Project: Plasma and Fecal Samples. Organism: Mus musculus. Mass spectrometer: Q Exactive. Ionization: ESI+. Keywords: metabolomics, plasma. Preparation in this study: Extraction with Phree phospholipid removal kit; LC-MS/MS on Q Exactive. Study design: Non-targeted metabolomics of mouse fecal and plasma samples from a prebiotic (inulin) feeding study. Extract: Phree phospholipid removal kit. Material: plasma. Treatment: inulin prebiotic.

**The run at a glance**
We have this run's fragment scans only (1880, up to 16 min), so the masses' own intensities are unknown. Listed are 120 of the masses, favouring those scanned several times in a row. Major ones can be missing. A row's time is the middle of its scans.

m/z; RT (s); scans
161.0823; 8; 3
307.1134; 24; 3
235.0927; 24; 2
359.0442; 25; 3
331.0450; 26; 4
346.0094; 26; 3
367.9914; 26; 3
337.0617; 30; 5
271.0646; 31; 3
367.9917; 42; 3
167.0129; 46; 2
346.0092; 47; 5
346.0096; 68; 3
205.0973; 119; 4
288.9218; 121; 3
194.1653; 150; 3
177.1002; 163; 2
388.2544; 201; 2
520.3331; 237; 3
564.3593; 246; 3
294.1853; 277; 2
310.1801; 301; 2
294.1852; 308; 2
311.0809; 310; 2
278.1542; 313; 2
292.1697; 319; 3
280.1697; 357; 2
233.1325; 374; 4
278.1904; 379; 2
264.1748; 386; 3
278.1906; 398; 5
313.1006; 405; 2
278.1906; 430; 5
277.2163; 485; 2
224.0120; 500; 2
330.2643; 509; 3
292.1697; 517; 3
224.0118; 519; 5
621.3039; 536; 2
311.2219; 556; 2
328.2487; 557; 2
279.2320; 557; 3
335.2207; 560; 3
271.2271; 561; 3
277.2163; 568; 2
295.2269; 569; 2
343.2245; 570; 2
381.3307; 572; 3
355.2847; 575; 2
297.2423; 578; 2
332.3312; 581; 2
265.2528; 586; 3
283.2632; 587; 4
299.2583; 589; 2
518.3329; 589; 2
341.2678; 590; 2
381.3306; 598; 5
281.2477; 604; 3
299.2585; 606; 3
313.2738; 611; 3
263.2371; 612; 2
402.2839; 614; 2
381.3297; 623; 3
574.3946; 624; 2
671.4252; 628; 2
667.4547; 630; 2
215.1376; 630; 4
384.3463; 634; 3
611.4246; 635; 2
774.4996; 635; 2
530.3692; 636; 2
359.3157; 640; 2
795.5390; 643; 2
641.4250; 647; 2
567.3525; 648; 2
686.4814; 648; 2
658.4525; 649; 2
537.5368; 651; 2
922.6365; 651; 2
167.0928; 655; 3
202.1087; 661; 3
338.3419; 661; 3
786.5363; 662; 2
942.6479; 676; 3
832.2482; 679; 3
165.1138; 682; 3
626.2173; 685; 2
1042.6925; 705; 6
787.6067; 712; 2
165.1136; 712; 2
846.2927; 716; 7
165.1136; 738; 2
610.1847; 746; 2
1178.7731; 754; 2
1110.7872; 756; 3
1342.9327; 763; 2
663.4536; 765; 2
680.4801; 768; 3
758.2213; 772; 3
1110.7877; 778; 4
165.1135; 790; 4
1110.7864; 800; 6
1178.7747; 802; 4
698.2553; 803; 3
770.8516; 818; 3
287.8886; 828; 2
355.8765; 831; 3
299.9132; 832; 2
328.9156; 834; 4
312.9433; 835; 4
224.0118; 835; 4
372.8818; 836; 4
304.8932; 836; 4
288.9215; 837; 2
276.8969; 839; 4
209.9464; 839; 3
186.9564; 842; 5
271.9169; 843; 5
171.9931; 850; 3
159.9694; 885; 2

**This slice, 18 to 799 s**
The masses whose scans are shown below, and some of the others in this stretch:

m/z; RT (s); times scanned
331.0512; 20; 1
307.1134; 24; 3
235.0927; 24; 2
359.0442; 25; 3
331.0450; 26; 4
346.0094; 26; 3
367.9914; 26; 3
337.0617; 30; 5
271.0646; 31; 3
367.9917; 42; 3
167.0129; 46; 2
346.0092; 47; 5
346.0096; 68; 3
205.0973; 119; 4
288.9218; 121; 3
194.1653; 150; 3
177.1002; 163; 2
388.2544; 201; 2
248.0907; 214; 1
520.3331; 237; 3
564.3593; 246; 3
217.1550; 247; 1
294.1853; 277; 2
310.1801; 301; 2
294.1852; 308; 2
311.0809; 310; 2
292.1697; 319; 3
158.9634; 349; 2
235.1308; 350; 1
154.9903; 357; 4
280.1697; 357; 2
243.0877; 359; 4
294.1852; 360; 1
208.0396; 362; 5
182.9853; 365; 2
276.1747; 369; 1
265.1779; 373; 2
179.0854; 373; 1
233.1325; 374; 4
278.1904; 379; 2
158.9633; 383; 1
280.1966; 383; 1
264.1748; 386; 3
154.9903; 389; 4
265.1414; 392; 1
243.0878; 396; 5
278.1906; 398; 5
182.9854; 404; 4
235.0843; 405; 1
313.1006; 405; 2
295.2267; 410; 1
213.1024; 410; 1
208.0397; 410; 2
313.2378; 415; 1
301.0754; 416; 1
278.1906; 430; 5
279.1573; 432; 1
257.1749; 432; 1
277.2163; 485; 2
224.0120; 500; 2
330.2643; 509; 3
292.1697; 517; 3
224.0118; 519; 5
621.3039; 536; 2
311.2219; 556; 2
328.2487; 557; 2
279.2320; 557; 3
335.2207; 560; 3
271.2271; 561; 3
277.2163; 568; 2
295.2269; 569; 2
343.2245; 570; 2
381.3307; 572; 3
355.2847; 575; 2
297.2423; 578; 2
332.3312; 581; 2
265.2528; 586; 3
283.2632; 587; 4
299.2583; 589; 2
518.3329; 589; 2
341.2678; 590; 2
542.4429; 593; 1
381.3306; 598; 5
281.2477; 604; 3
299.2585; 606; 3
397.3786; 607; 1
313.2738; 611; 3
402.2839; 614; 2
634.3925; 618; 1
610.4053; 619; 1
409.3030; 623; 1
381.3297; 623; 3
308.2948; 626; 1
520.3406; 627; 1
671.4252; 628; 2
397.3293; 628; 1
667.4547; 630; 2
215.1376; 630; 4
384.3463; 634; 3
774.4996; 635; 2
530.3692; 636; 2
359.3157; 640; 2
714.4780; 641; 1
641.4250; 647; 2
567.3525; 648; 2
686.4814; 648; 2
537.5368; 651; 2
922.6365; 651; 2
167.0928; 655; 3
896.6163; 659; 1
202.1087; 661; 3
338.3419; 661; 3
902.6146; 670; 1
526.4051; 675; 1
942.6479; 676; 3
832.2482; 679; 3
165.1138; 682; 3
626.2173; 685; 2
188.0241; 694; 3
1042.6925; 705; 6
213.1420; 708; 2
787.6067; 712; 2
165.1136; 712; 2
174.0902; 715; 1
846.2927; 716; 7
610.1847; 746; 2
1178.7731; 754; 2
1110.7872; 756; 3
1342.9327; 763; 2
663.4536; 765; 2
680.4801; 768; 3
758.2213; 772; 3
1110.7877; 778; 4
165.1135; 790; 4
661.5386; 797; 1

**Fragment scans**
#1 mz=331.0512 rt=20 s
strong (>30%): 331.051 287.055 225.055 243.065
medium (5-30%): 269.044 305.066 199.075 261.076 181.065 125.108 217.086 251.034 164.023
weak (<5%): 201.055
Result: Likely calcium adduct ion: CaC15H15O6+.

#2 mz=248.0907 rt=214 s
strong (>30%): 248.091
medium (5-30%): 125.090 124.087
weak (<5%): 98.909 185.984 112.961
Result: Ion formula C12H11N5Na+; adduct and structure open. Another ion of the same compound would help confirm this.

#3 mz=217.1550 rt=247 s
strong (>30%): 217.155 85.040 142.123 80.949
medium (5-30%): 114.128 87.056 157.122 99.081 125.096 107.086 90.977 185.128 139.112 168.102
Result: Mass differences fit CH4O to 185.128, C2H5NO2 to 142.123. Fragment formulas: 142.123 C8H16NO+, 85.040 C3H5N2O+. Ion formula probably C10H21N2O3+.

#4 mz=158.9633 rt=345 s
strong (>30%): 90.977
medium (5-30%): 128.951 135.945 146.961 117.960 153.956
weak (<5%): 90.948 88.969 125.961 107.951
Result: Likely salt cluster ion.

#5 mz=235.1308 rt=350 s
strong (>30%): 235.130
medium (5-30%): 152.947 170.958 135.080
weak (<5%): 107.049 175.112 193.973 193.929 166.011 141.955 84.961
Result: Ion formula C12H20NaO3+; adduct and structure open. Another ion of the same compound would help confirm this.

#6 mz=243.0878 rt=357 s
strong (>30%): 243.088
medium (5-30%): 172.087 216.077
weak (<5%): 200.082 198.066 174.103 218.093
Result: Mass differences fit HCN to 216.077, HNCO to 200.082, CH3NO to 198.066. Likely lumichrome, Cc1cc2nc3[nH]c(=O)[nH]c(=O)c3nc2cc1C (C12H10N4O2, [M+H]+). Class: Pteridines and derivatives.
Structure candidates for C12H10N4O2 [M+H]+, most likely first:
  lumichrome, Cc1cc2nc3[nH]c(=O)[nH]c(=O)c3nc2cc1C: 0.77
  not listed: 0.23

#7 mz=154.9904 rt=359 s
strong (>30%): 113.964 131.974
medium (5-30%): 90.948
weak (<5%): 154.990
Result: Likely inorganic or metal-containing ion.

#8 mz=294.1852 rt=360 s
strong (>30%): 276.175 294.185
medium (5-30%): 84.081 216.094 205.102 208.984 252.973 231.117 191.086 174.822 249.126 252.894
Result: Mass differences fit H2O to 276.175. Assigned ions: 276.175 C20H22N+, 231.117 C18H15+, 205.102 C16H13+, 191.086 C15H11+, 84.081 C5H10N+. [M+H]+ of C20H23NO; best candidate, uncertain: E-10-Hydroxyamitriptyline, CN(C)CCC=C1c2ccccc2CC(O)c2ccccc21. Class: Dibenzocycloheptenes.
Structure candidates for C20H23NO [M+H]+, most likely first:
  E-10-Hydroxyamitriptyline, CN(C)CCC=C1c2ccccc2CC(O)c2ccccc21: 0.54
  CN(C)CCCC1(O)C=c2ccccc2=Cc2ccccc21: 0.10
  not listed: 0.36

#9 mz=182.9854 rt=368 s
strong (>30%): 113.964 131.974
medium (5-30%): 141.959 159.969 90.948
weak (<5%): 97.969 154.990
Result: Likely inorganic or metal-containing ion.

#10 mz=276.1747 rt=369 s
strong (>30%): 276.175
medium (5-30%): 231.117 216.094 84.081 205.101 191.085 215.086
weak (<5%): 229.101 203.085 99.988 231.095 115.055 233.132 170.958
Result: Mass differences fit C2H7N to 231.117. Assigned ions: 231.117 C18H15+, 205.101 C16H13+, 203.085 C16H11+, 191.085 C15H11+, 115.055 C9H7+, 84.081 C5H10N+. Likely cyclobenzaprine, CN(C)CCC=C1c2ccccc2C=Cc2ccccc21 or a close isomer (C20H21N, [M+H]+). Class: Dibenzocycloheptenes.
Structure candidates for C20H21N [M+H]+, most likely first:
  cyclobenzaprine, CN(C)CCC=C1c2ccccc2C=Cc2ccccc21: 0.37
  not listed: 0.63

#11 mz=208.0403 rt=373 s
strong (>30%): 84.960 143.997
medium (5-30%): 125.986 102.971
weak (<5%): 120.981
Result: Likely calcium adduct ion: CaC7H10N3O2+.

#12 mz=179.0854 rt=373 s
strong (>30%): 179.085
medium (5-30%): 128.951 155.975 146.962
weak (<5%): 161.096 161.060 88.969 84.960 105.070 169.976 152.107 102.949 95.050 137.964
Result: By mass alone: 105.070 C8H9+.

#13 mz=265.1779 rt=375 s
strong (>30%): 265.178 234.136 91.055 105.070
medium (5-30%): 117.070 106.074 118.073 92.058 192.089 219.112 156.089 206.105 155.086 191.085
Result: Mass differences fit CH5N to 234.136, C3H9N to 206.105. Ion formula probably C19H22N+. What was isolated is the M+1 isotope of that ion.

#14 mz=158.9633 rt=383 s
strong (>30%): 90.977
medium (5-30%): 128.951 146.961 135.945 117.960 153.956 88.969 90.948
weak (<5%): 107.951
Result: Likely salt cluster ion.

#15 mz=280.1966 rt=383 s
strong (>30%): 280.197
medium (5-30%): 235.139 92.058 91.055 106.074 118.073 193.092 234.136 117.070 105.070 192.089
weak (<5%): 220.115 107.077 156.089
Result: Mass differences fit C2H7N to 235.139.

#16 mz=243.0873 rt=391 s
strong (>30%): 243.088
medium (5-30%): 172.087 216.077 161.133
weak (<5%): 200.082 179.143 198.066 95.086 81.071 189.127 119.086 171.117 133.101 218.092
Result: Mass differences fit HCN to 216.077, HNCO to 200.082, CH3NO to 198.066. [M+H]+ of C12H10N4O2; best candidate, uncertain: lumichrome, Cc1cc2nc3[nH]c(=O)[nH]c(=O)c3nc2cc1C. Class: Pteridines and derivatives.
Structure candidates for C12H10N4O2 [M+H]+, most likely first:
  lumichrome, Cc1cc2nc3[nH]c(=O)[nH]c(=O)c3nc2cc1C: 0.53
  8,9-dimethyl-1H-pyrimido[5,4-c]cinnoline-2,4-dione, Cc1cc2nnc3c(=O)[nH]c(=O)[nH]c3c2cc1C: 0.03
  not listed: 0.44

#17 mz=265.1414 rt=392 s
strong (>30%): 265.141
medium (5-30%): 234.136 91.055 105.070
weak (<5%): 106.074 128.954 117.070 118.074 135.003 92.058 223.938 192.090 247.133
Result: By mass alone: 117.070 C9H9+.

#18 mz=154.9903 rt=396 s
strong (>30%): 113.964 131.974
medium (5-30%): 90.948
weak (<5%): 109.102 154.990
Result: Likely inorganic or metal-containing ion.

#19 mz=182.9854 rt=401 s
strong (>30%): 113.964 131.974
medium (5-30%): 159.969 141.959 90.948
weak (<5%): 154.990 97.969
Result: Likely inorganic or metal-containing ion.

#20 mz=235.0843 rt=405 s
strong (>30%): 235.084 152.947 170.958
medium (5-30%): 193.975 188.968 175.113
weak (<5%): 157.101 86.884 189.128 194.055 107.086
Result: Ion formula C13H12N2NaO+; adduct and structure open. Another ion of the same compound would help confirm this. Much of the strong signal is not assigned to this ion.

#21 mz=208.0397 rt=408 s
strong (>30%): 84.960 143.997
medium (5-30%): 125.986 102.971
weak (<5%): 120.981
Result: Likely calcium adduct ion: CaC7H10N3O2+.

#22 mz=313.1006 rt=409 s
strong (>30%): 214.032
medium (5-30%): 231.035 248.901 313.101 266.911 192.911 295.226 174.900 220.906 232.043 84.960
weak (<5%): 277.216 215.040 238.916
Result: Ion formula probably C17H17N2O2S+.

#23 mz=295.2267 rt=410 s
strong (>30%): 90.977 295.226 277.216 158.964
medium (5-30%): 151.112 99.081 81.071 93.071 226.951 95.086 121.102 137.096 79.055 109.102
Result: Mass differences fit H2O to 277.216. Fragment formulas: 277.216 C18H29O2+, 151.112 C10H15O+. Ion formula C18H31O3+; adduct and structure open.

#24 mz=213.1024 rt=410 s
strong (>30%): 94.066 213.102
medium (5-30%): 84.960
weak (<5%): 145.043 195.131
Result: Best structure, with high confidence: 1,3-Diphenylurea, O=C(Nc1ccccc1)Nc1ccccc1 (C13H12N2O, [M+H]+). Class: Benzene and substituted derivatives.
Structure candidates for C13H12N2O [M+H]+, most likely first:
  1,3-Diphenylurea, O=C(Nc1ccccc1)Nc1ccccc1: 0.97
  not listed: 0.03

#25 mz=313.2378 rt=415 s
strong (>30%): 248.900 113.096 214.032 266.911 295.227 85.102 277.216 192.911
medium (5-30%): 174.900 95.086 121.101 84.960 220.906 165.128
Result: Mass differences fit H2O to 295.227, 2 H2O to 277.216. Fragment formulas: 295.227 C18H31O3+, 277.216 C18H29O2+, 121.101 C9H13+, 113.096 C7H13O+, 95.086 C7H11+, 85.102 C6H13+. Ion formula C18H33O4+; adduct and structure open. Much of the strong signal is not assigned to this ion.

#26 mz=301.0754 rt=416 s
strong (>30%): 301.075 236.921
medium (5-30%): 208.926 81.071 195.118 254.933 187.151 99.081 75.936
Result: Ion formula probably C14H13N4O2S+. A better scan would help confirm this.

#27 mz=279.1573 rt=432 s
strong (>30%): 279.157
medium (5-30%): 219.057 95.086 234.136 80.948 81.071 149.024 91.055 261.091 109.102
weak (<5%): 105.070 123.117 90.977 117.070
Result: Mass differences fit CH3NO to 234.136. By mass alone: 123.117 C9H15+, 109.102 C8H13+, 95.086 C7H11+, 81.071 C6H9+.

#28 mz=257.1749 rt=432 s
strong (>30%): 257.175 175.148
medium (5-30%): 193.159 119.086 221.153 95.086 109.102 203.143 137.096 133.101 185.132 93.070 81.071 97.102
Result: Mass differences fit 2 H2O to 221.153, 3 H2O to 203.143, CH2O2 + H2O to 193.159. A weak lead: FA 14:2;O2, C14H24O4, [M+H]+.

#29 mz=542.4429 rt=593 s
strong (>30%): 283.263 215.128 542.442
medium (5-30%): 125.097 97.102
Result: Assigned ions: 283.263 C18H35O2+, 215.128 C11H19O4+, 125.097 C8H13O+. Ion formula probably C31H60NO6+.
Structure candidates for C31H60NO6 [M]+, most likely first:
  CCCCCCCCCCCCCCCC(=O)OCC[N+](C)(C)CCOC(=O)CCCCCCCC(=O)O (in silico): 0.15
  not listed: 0.85

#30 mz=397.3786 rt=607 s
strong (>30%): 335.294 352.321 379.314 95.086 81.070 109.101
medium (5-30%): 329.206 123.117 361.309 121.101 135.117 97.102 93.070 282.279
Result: Mass differences fit C2H7N to 352.321. By mass alone: 123.117 C9H15+, 121.101 C9H13+, 109.101 C8H13+, 95.086 C7H11+, 81.070 C6H9+.

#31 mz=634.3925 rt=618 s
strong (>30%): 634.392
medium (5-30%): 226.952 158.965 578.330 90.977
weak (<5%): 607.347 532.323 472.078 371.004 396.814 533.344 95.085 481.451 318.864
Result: Mass differences fit C4H8 to 578.330. Ion formula probably C33H57NNaO9+.

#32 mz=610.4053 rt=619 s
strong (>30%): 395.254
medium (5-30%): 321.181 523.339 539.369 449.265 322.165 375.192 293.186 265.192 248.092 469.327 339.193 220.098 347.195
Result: Ranked ion formulas (unconfirmed): C32H56N3O8+ 0.15.

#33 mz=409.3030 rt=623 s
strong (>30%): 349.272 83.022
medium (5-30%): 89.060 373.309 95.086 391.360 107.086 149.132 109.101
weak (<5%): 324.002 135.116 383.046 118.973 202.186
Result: By mass alone: 109.101 C8H13+, 107.086 C8H11+, 95.086 C7H11+, 89.060 C4H9O2+.

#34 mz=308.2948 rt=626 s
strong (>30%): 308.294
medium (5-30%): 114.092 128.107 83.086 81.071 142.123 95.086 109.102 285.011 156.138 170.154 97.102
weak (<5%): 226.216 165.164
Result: Assigned ions: 128.107 C7H14NO+, 114.092 C6H12NO+. Likely formula C20H37NO ([M+H]+, ion C20H38NO+). Class: Fatty Acyls.

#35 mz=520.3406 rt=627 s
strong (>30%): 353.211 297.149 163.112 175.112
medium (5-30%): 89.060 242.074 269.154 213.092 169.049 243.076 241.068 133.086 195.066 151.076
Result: Likely formula C33H42O4 ([M+NH4]+, ion C33H46NO4+). A better scan would help confirm this.

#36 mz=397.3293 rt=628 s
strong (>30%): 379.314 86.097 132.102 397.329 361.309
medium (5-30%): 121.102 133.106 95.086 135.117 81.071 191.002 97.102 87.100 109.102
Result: Mass differences fit 2 H2O to 361.309. By mass alone: 135.117 C10H15+, 132.102 C6H14NO2+, 121.102 C9H13+, 95.086 C7H11+, 86.097 C5H12N+. Commonly read as 86.097 (leucine or isoleucine immonium), though other structures fit.

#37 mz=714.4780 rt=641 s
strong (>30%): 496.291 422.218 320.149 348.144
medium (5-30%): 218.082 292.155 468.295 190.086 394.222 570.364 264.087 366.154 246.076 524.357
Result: Ranked ion formulas (unconfirmed): C38H68NO11+ 0.63. Under C38H68NO11+: fragments: 496.291 C26H42NO8+, 348.144 C18H22NO6+, 320.149 C17H22NO5+.

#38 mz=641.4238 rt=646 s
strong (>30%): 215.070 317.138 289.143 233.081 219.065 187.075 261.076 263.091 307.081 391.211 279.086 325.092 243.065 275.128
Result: Unassigned.

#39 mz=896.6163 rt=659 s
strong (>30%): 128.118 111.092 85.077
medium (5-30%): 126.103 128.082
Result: By mass alone: 128.118 C6H14N3+, 128.082 C5H10N3O+, 126.103 C6H12N3+, 111.092 C6H11N2+, 85.077 C4H9N2+.

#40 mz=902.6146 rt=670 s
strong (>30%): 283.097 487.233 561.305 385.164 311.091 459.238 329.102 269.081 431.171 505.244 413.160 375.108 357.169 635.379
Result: Unknown.

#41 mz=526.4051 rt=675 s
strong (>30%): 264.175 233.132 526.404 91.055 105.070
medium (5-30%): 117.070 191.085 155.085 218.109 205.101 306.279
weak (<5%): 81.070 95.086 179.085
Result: By mass alone: 155.085 C12H11+, 117.070 C9H9+, 105.070 C8H9+, 91.055 C7H7+. Commonly read as 91.055 (benzyl or tropylium), though other structures fit. Ranked ion formulas (unconfirmed): C37H52NO+ 0.82.

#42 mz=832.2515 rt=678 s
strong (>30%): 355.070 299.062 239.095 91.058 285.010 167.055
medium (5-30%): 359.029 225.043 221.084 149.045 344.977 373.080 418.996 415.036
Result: Likely siloxane background ion.

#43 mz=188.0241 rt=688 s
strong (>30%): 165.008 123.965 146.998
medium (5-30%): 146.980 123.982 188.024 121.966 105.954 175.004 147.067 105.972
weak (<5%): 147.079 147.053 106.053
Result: Likely iron adduct ion: FeC5H12N2O2+.

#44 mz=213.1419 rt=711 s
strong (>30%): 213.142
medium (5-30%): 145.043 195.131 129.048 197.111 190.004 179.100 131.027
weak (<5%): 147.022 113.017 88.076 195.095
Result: Mass differences fit H2O to 195.131.

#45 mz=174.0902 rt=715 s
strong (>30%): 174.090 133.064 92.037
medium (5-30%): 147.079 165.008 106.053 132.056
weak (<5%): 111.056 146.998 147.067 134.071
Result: Mass differences fit HCN to 147.079. By mass alone: 132.056 C7H6N3+.

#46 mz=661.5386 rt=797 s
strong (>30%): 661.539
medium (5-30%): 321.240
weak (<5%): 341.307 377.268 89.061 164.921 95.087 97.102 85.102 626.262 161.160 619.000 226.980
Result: Ion formula probably C39H74NaO6+.

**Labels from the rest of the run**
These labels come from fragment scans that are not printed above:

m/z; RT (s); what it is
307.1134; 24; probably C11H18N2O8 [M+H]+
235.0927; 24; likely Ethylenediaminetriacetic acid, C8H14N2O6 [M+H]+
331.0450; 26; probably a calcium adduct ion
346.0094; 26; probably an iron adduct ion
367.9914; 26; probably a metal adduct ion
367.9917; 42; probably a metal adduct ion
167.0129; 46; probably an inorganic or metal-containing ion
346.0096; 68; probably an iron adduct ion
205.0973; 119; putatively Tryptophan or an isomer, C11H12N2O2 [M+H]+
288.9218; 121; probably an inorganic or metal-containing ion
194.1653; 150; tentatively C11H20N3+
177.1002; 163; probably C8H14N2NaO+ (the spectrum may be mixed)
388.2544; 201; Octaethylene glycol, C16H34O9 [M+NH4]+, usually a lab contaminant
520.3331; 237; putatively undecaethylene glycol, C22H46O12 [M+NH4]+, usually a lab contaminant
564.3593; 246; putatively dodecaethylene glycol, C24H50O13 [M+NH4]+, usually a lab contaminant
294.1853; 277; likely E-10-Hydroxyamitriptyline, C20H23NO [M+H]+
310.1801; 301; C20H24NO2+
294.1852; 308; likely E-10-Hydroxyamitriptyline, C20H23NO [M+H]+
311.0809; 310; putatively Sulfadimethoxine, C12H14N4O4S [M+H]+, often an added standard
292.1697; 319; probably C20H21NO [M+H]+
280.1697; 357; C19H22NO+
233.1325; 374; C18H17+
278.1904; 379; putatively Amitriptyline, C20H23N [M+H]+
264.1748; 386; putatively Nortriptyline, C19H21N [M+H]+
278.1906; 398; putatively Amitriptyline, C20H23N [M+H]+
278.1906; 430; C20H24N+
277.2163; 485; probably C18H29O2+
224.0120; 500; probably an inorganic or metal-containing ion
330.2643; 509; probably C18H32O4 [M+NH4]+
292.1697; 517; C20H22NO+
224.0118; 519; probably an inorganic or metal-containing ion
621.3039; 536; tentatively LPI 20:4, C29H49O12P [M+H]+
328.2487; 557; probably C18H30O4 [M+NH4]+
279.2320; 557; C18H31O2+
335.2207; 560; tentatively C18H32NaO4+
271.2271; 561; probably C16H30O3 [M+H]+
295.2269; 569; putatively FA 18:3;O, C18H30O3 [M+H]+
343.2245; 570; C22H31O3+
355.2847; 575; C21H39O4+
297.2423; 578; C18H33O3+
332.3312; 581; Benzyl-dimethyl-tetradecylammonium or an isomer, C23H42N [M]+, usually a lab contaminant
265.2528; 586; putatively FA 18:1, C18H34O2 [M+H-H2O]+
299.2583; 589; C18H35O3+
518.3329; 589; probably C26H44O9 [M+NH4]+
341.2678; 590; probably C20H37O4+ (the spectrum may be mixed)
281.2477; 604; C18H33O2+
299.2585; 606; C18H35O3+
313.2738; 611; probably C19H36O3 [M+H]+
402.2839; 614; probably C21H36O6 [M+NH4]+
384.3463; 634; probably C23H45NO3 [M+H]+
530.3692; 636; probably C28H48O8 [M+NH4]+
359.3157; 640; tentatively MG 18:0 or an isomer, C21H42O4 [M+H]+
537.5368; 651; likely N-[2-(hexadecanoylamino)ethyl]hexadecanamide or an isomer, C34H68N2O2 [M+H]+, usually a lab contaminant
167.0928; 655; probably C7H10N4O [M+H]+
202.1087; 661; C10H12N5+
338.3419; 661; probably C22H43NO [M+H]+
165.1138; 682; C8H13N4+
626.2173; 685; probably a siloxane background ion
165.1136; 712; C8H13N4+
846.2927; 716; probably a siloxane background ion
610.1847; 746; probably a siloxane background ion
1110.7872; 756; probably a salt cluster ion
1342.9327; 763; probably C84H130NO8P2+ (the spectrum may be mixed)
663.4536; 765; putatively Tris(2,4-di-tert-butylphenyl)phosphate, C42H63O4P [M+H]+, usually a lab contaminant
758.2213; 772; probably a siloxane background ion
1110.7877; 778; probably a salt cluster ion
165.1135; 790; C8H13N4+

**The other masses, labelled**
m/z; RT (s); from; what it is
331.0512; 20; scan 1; probably a calcium adduct ion
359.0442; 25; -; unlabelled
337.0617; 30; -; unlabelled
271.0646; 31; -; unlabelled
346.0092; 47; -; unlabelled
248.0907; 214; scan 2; probably C12H11N5Na+
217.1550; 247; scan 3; tentatively C10H21N2O3+
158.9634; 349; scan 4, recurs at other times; probably a salt cluster ion (perhaps background, or a peak's tail)
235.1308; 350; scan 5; probably C12H20NaO3+
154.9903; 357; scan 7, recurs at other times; probably an inorganic or metal-containing ion (perhaps background, or a peak's tail)
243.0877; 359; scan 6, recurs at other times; likely lumichrome, C12H10N4O2 [M+H]+ (perhaps background, or a peak's tail)
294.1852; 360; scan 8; tentatively E-10-Hydroxyamitriptyline, C20H23NO [M+H]+
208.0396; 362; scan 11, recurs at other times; probably a calcium adduct ion (perhaps background, or a peak's tail)
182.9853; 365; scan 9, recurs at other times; probably an inorganic or metal-containing ion (perhaps background, or a peak's tail)
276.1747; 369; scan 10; likely cyclobenzaprine or an isomer, C20H21N [M+H]+
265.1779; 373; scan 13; perhaps an isotope peak of C19H22N+
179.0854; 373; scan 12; unlabelled
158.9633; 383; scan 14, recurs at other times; probably a salt cluster ion (perhaps background, or a peak's tail)
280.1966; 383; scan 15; unlabelled
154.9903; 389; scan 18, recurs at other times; probably an inorganic or metal-containing ion (perhaps background, or a peak's tail)
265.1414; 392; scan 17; unlabelled
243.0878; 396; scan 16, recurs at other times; tentatively lumichrome, C12H10N4O2 [M+H]+ (perhaps background, or a peak's tail)
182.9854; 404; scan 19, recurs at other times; probably an inorganic or metal-containing ion (perhaps background, or a peak's tail)
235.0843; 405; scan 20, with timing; probably [M+Na]+ of the molecule that gives 213.1024 (1,3-Diphenylurea), usually a lab contaminant
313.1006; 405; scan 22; tentatively C17H17N2O2S+
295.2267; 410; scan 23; probably C18H31O3+
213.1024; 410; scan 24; 1,3-Diphenylurea, C13H12N2O [M+H]+, usually a lab contaminant
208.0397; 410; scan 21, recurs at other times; probably a calcium adduct ion (perhaps background, or a peak's tail)
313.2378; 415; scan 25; probably C18H33O4+ (the spectrum may be mixed)
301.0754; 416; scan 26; tentatively C14H13N4O2S+
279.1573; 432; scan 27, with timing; probably [M+Na]+ of the molecule that gives 257.1749 (tentatively FA 14:2;O2)
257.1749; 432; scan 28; tentatively FA 14:2;O2, C14H24O4 [M+H]+
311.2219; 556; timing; probably [M+H]+ of the molecule that gives 328.2487 (C18H30O4)
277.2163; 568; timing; probably [M+H-H2O]+ of the molecule that gives 295.2269 (putatively FA 18:3;O)
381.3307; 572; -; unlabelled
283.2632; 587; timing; probably [M+H]+ of the molecule that gives 265.2528 (putatively FA 18:1)
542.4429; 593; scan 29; tentatively C31H60NO6+
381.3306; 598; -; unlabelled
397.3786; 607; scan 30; unlabelled
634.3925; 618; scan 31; tentatively C33H57NNaO9+
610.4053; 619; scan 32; unlabelled
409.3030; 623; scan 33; unlabelled
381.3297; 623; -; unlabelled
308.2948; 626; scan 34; probably C20H37NO [M+H]+
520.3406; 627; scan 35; probably C33H42O4 [M+NH4]+
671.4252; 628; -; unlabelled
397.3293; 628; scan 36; unlabelled
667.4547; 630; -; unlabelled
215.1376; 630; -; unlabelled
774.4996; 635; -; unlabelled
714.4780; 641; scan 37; unlabelled
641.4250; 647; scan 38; unlabelled
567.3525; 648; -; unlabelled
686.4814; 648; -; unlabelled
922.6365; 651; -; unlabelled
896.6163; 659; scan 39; unlabelled
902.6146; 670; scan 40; unlabelled
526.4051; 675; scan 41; unlabelled
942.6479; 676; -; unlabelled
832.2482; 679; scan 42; probably a siloxane background ion
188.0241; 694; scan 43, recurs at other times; probably an iron adduct ion (perhaps background, or a peak's tail)
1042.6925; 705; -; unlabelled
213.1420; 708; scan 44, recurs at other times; unlabelled (perhaps background, or a peak's tail)
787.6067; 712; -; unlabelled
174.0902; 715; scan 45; unlabelled
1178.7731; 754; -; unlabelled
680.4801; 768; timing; probably [M+NH4]+ of the molecule that gives 663.4536 (putatively Tris(2,4-di-tert-butylphenyl)phosphate), usually a lab contaminant
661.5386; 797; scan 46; tentatively C39H74NaO6+

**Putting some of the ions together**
- At 410 s, 2 masses probably come from one molecule, 1,3-Diphenylurea (C13H12N2O), usually a lab contaminant: 213.1024 [M+H]+ and 235.0843 [M+Na]+.
- At 432 s, 2 masses probably come from one molecule, tentatively FA 14:2;O2 (C14H24O4): 257.1749 [M+H]+ and 279.1573 [M+Na]+.
- At 557 s, 2 masses probably come from one molecule, C18H30O4: 328.2487 [M+NH4]+ and 311.2219 [M+H]+.
- At 569 s, 2 masses probably come from one molecule, putatively FA 18:3;O (C18H30O3): 295.2269 [M+H]+ and 277.2163 [M+H-H2O]+.
- At 586 s, 2 masses probably come from one molecule, putatively FA 18:1 (C18H34O2): 265.2528 [M+H-H2O]+ and 283.2632 [M+H]+.
- At 765 s, 2 masses probably come from one molecule, putatively Tris(2,4-di-tert-butylphenyl)phosphate (C42H63O4P), usually a lab contaminant: 663.4536 [M+H]+ and 680.4801 [M+NH4]+.